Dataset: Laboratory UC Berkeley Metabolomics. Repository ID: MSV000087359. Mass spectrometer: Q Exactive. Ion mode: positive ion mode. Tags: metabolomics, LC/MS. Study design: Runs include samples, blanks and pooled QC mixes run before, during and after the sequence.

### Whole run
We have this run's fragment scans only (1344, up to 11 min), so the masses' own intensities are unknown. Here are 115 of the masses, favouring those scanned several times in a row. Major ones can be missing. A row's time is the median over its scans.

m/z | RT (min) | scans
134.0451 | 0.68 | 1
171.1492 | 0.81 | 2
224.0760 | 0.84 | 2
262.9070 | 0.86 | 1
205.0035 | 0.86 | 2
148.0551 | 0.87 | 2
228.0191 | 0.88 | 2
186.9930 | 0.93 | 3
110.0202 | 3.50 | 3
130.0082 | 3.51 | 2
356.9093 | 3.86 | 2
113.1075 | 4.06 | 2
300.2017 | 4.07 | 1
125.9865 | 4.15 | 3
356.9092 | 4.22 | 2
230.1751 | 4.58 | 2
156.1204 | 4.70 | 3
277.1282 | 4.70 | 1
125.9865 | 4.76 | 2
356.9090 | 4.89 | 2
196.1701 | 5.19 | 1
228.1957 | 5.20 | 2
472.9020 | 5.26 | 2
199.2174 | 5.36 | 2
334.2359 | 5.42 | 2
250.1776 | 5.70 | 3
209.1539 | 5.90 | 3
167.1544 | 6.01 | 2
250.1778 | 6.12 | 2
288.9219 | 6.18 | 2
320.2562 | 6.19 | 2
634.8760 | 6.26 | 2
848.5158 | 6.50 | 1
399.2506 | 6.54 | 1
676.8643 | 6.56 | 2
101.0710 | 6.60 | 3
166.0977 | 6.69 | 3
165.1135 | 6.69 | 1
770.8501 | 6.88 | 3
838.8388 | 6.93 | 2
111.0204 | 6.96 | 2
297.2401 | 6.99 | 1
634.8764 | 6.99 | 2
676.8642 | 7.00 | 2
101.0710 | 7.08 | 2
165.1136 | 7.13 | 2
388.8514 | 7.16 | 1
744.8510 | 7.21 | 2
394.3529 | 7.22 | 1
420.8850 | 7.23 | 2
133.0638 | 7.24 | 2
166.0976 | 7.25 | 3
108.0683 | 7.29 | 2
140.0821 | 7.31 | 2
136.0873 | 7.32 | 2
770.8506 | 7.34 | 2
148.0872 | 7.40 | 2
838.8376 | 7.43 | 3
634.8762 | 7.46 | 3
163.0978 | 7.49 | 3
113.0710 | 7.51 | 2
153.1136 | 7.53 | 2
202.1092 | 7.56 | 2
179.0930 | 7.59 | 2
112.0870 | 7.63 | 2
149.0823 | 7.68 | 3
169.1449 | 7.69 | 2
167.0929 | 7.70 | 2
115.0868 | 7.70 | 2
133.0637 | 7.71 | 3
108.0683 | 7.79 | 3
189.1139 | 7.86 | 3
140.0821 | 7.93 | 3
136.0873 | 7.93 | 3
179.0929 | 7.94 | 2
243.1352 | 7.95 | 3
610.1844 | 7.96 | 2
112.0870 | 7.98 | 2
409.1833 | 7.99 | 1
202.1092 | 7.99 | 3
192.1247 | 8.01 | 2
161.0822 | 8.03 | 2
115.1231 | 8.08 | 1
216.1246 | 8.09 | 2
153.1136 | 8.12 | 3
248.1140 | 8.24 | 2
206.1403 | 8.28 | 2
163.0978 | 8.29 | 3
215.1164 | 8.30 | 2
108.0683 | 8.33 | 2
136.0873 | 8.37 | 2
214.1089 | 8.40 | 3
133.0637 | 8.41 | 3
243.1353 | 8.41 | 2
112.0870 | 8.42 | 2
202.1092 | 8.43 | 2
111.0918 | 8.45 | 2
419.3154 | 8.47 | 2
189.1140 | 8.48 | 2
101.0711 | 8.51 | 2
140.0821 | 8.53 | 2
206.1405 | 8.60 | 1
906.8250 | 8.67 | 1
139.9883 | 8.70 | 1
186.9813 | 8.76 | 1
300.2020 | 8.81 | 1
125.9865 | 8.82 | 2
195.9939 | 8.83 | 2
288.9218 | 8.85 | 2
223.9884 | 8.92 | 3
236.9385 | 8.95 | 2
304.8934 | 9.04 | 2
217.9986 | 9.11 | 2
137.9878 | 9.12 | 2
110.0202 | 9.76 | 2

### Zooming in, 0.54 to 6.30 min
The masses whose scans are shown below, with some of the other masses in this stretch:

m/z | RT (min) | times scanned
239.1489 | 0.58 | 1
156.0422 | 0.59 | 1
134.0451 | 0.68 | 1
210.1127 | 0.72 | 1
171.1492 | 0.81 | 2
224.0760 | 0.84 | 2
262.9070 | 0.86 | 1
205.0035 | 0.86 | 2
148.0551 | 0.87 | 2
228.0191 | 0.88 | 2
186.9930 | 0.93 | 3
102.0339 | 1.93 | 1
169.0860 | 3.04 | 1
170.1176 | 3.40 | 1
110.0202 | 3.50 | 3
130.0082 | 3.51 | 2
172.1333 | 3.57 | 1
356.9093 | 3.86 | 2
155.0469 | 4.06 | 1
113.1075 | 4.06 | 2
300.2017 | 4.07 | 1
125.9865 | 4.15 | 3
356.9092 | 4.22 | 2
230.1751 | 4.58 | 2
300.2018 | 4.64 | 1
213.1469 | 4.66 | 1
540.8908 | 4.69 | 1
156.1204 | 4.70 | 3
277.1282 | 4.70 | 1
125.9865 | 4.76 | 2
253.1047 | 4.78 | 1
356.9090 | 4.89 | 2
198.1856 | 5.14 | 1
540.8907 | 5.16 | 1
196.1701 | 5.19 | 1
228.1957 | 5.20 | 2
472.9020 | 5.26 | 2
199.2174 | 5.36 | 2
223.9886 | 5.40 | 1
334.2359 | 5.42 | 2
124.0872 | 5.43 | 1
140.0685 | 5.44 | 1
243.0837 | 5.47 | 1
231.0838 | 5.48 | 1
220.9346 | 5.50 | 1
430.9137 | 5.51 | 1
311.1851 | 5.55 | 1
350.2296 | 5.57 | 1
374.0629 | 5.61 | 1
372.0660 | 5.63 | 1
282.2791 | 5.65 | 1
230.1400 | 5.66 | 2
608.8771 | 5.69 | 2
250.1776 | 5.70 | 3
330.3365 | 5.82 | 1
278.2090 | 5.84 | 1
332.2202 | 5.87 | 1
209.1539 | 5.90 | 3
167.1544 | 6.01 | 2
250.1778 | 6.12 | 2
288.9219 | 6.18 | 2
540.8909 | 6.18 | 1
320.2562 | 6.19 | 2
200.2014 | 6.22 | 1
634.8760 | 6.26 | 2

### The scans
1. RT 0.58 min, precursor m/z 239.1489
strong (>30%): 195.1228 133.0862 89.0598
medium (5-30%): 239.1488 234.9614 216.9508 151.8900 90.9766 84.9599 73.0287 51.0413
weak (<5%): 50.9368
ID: pentaethylene glycol, OCCOCCOCCOCCOCCO or a close isomer (C10H22O6, [M+H]+). Likely class: Organooxygen compounds.
Ranked candidates for C10H22O6 [M+H]+: 0.45 pentaethylene glycol, OCCOCCOCCOCCOCCO | 0.55 other
Peaks: m/z 73.0287 C3H5O2+ | m/z 89.0598 C4H9O2+ | m/z 133.0862 C6H13O3+ | m/z 195.1228 C8H19O5+ | m/z 239.1488 C10H23O6+ (precursor)

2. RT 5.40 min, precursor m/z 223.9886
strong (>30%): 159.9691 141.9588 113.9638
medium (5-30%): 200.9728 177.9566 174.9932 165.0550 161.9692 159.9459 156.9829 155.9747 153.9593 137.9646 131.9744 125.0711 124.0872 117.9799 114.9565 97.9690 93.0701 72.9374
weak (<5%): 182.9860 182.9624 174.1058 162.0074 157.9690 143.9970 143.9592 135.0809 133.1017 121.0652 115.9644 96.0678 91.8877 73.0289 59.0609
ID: Likely inorganic or metal-containing ion.

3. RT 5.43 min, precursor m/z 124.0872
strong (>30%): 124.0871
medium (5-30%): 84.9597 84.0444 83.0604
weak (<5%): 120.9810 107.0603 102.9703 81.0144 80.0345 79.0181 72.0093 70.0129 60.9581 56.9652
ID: Tentative composition C6H10N3+. The call may need more than this one scan.

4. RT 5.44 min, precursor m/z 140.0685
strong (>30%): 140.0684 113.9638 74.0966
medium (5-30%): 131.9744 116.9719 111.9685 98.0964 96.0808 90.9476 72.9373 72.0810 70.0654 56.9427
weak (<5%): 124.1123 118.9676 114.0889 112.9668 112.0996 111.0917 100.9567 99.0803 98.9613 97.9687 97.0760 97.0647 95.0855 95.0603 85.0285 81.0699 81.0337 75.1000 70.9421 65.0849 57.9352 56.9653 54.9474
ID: Small ions: 72.0810 C4H10N+, 70.0654 C4H8N+. No confident formula. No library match.

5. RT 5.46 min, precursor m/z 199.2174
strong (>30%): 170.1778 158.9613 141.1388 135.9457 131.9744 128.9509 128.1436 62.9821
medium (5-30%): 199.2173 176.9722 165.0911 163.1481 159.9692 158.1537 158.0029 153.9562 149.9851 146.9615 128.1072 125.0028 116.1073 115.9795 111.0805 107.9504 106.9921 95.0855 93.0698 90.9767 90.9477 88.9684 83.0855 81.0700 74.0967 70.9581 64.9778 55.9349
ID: Small ions: 141.1388 C8H17N2+, 128.1436 C8H18N+, 83.0855 C6H11+, 74.0967 C4H12N+. No confident formula. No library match.

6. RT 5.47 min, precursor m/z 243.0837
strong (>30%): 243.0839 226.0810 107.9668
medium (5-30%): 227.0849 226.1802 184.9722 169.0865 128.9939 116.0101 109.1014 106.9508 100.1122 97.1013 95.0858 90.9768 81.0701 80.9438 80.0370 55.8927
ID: Small ions: 81.0701 C6H9+. No confident formula. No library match.

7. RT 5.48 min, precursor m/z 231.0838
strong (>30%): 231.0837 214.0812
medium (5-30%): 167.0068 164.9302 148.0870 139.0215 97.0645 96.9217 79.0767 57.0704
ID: Likely formula C14H14OS ([M+H]+, ion C14H15OS+).
Ranked candidates for C14H14OS [M+H]+: 0.48 1-methyl-4-(4-methylphenyl)sulfinylbenzene, Cc1ccc(S(=O)c2ccc(C)cc2)cc1 | 0.52 other
Peaks: m/z 57.0704 C4H9+ | m/z 97.0645 C6H9O+ | m/z 139.0215 C7H7OS+ | m/z 214.0812 C14H14S+• | m/z 231.0837 C14H15OS+ (precursor)

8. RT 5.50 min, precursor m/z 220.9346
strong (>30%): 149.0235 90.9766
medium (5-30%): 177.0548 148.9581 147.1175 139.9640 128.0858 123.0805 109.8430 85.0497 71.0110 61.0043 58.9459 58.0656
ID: Likely inorganic or metal-containing ion. This scan alone may not settle the call.

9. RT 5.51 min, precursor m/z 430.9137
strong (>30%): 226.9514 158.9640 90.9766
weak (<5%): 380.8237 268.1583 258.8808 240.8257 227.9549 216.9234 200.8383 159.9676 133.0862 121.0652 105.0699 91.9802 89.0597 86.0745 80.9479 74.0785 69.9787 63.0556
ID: Likely salt cluster ion.

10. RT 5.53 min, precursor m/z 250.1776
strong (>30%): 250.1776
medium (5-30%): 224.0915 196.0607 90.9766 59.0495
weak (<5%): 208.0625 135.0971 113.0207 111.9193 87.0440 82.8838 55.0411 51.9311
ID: Ion formula C13H25NNaO2+; adduct and structure open. This ion alone may not settle the call.

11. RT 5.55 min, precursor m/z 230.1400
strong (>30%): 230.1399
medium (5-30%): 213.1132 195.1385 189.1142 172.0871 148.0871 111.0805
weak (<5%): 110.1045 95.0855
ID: Tentative composition C12H16N5+.
Peaks: m/z 95.0855 C7H11+ | m/z 148.0871 C8H10N3+ | m/z 172.0871 C10H10N3+ | m/z 189.1142 C10H13N4+ | m/z 213.1132 C12H13N4+ | m/z 230.1399 C12H16N5+ (precursor)

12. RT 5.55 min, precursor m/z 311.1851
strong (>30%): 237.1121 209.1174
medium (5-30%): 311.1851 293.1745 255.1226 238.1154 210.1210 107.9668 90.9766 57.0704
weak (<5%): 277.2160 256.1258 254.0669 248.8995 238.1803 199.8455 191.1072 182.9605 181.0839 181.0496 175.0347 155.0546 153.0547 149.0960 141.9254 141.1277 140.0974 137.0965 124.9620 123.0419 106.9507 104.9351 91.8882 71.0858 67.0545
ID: Likely formula C17H26O5 ([M+H]+, ion C17H27O5+).
Peaks: m/z 57.0704 C4H9+ | m/z 209.1174 C12H17O3+ | m/z 237.1121 C13H17O4+ | m/z 255.1226 C13H19O5+ | m/z 293.1745 C17H25O4+ | m/z 311.1851 C17H27O5+ (precursor)

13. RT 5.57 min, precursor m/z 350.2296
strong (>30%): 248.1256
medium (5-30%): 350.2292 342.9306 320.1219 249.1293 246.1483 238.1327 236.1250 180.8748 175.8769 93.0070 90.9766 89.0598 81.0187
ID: Tentative composition C18H33NNaO4+.
Peaks: m/z 236.1250 C11H19NNaO3+ | m/z 248.1256 C12H19NNaO3+ | m/z 350.2292 C18H33NNaO4+ (precursor)

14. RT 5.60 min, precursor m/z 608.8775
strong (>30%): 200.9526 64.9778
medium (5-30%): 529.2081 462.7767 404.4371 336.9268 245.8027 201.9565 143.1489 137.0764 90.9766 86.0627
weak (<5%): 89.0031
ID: Likely inorganic or metal-containing ion.

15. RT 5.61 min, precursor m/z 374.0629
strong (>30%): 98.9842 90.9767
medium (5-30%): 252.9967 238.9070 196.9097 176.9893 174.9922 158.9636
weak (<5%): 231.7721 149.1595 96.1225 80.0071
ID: Likely inorganic or metal-containing ion.

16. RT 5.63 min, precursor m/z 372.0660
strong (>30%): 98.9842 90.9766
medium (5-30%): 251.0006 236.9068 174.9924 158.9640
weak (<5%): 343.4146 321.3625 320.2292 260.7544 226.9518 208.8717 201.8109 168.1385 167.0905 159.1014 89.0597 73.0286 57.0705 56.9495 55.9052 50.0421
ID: Likely inorganic or metal-containing ion.

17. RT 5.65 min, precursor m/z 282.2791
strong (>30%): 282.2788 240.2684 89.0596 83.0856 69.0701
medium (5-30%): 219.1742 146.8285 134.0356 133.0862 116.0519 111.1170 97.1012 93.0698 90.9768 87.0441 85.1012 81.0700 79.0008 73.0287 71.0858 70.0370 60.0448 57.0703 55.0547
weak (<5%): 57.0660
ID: Ion formula C18H36NO+; adduct and structure open.
Ranked candidates: 0.32 N-[(2S,3R)-3-hydroxyhexadecan-2-yl]acetamide, CCCCCCCCCCCCCC(O)C(C)NC(C)=O as [M+H-H2O]+ | 0.04 N-[(E)-hexadec-2-enyl]acetamide, CCCCCCCCCCCCCC=CCNC(C)=O as [M+H]+ | 0.64 other
Peaks: m/z 55.0547 C4H7+ | m/z 57.0703 C4H9+ | m/z 60.0448 C2H6NO+ | m/z 69.0701 C5H9+ | m/z 71.0858 C5H11+ | m/z 81.0700 C6H9+ | m/z 83.0856 C6H11+ | m/z 85.1012 C6H13+ | m/z 93.0698 C7H9+ | m/z 97.1012 C7H13+ | m/z 111.1170 C8H15+ | m/z 240.2684 C16H34N+ | m/z 282.2788 C18H36NO+ (precursor)

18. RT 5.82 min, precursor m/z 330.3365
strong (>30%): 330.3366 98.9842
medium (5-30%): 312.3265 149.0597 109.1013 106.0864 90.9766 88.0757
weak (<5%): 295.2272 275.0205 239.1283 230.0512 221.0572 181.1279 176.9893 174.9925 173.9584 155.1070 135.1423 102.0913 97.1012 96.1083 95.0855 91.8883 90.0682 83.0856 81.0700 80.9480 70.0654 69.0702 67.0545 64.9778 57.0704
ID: Likely formula C20H40O2 ([M+NH4]+, ion C20H44NO2+).

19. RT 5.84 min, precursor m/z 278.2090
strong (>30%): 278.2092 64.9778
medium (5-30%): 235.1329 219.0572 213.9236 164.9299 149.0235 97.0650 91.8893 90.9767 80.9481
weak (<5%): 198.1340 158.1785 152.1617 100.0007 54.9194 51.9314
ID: Tentative composition C15H29NNaO2+. This ion alone may not settle the call.

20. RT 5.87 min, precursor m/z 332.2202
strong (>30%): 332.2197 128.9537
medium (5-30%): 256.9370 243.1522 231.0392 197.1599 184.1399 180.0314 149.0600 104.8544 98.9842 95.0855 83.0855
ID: Ion formula C18H31NNaO3+; adduct and structure open. This ion alone may not settle the call.

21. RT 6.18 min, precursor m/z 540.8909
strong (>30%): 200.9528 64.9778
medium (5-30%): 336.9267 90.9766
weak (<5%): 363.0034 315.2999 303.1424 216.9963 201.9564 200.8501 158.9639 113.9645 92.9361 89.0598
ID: Likely inorganic or metal-containing ion.

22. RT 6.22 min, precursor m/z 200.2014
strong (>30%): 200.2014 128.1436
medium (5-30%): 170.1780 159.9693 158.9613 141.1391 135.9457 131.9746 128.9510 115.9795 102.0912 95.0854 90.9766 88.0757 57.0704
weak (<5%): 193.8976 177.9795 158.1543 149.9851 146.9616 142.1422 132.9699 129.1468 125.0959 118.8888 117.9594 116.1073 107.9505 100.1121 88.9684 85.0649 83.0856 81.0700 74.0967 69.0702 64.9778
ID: Likely formula C12H25NO ([M+H]+, ion C12H26NO+).

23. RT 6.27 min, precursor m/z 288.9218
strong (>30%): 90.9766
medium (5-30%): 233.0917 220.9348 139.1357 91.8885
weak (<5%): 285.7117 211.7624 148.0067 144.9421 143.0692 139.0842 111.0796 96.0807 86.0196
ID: Likely inorganic or metal-containing ion. This scan alone may not settle the call.

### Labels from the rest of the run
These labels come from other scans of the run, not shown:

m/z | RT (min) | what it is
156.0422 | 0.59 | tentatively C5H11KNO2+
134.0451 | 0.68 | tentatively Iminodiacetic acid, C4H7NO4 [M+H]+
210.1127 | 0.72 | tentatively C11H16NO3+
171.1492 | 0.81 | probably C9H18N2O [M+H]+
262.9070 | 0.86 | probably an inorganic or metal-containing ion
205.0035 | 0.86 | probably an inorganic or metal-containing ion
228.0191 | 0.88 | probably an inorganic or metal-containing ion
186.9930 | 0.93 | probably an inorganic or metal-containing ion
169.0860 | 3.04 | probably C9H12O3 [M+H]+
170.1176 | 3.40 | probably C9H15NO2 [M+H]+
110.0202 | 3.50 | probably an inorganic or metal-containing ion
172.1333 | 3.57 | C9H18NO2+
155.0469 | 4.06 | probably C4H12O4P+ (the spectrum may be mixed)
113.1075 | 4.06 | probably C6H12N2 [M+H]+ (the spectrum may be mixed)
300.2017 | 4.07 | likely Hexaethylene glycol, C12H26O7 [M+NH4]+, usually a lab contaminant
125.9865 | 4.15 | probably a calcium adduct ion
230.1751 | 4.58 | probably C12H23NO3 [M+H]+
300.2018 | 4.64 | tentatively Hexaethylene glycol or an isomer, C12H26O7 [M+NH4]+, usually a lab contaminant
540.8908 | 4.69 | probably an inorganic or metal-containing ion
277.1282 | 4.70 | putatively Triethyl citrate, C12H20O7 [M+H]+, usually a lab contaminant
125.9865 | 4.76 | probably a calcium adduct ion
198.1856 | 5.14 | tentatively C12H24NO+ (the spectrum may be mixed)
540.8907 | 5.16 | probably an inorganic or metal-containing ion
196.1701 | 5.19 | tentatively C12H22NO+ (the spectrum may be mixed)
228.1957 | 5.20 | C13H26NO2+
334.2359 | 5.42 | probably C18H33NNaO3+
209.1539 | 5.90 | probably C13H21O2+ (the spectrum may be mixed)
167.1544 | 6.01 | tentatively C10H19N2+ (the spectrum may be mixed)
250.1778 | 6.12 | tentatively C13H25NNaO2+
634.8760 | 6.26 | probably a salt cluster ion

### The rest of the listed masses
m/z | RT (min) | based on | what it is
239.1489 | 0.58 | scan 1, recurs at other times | pentaethylene glycol or an isomer, C10H22O6 [M+H]+, usually a lab contaminant (perhaps background, or a peak's tail)
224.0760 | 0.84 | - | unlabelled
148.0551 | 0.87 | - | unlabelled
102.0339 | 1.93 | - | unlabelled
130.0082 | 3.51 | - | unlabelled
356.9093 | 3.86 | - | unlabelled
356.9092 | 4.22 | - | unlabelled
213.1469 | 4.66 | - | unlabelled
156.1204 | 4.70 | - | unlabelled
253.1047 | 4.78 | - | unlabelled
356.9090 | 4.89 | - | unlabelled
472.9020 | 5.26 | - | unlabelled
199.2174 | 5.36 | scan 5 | unlabelled
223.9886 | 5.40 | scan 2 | probably an inorganic or metal-containing ion
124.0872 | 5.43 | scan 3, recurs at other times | tentatively C6H10N3+ (perhaps background, or a peak's tail)
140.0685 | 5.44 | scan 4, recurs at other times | unlabelled (perhaps background, or a peak's tail)
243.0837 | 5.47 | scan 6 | unlabelled
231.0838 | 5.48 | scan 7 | probably C14H14OS [M+H]+
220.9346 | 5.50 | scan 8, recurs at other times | probably an inorganic or metal-containing ion (perhaps background, or a peak's tail)
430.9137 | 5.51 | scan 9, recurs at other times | probably a salt cluster ion (perhaps background, or a peak's tail)
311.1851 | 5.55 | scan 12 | probably C17H26O5 [M+H]+
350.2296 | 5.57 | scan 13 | tentatively C18H33NNaO4+
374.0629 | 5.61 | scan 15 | probably an inorganic or metal-containing ion
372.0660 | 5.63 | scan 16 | probably an inorganic or metal-containing ion
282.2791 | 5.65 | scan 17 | C18H36NO+
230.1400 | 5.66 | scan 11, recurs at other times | tentatively C12H16N5+ (perhaps background, or a peak's tail)
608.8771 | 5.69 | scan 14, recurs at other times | probably an inorganic or metal-containing ion (perhaps background, or a peak's tail)
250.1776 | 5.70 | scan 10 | probably C13H25NNaO2+
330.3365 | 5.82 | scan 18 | probably C20H40O2 [M+NH4]+
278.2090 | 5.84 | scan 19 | tentatively C15H29NNaO2+
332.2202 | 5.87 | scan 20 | probably C18H31NNaO3+
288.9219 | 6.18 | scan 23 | probably an inorganic or metal-containing ion
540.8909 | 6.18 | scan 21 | probably an inorganic or metal-containing ion
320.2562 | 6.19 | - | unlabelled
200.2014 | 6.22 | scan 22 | probably C12H25NO [M+H]+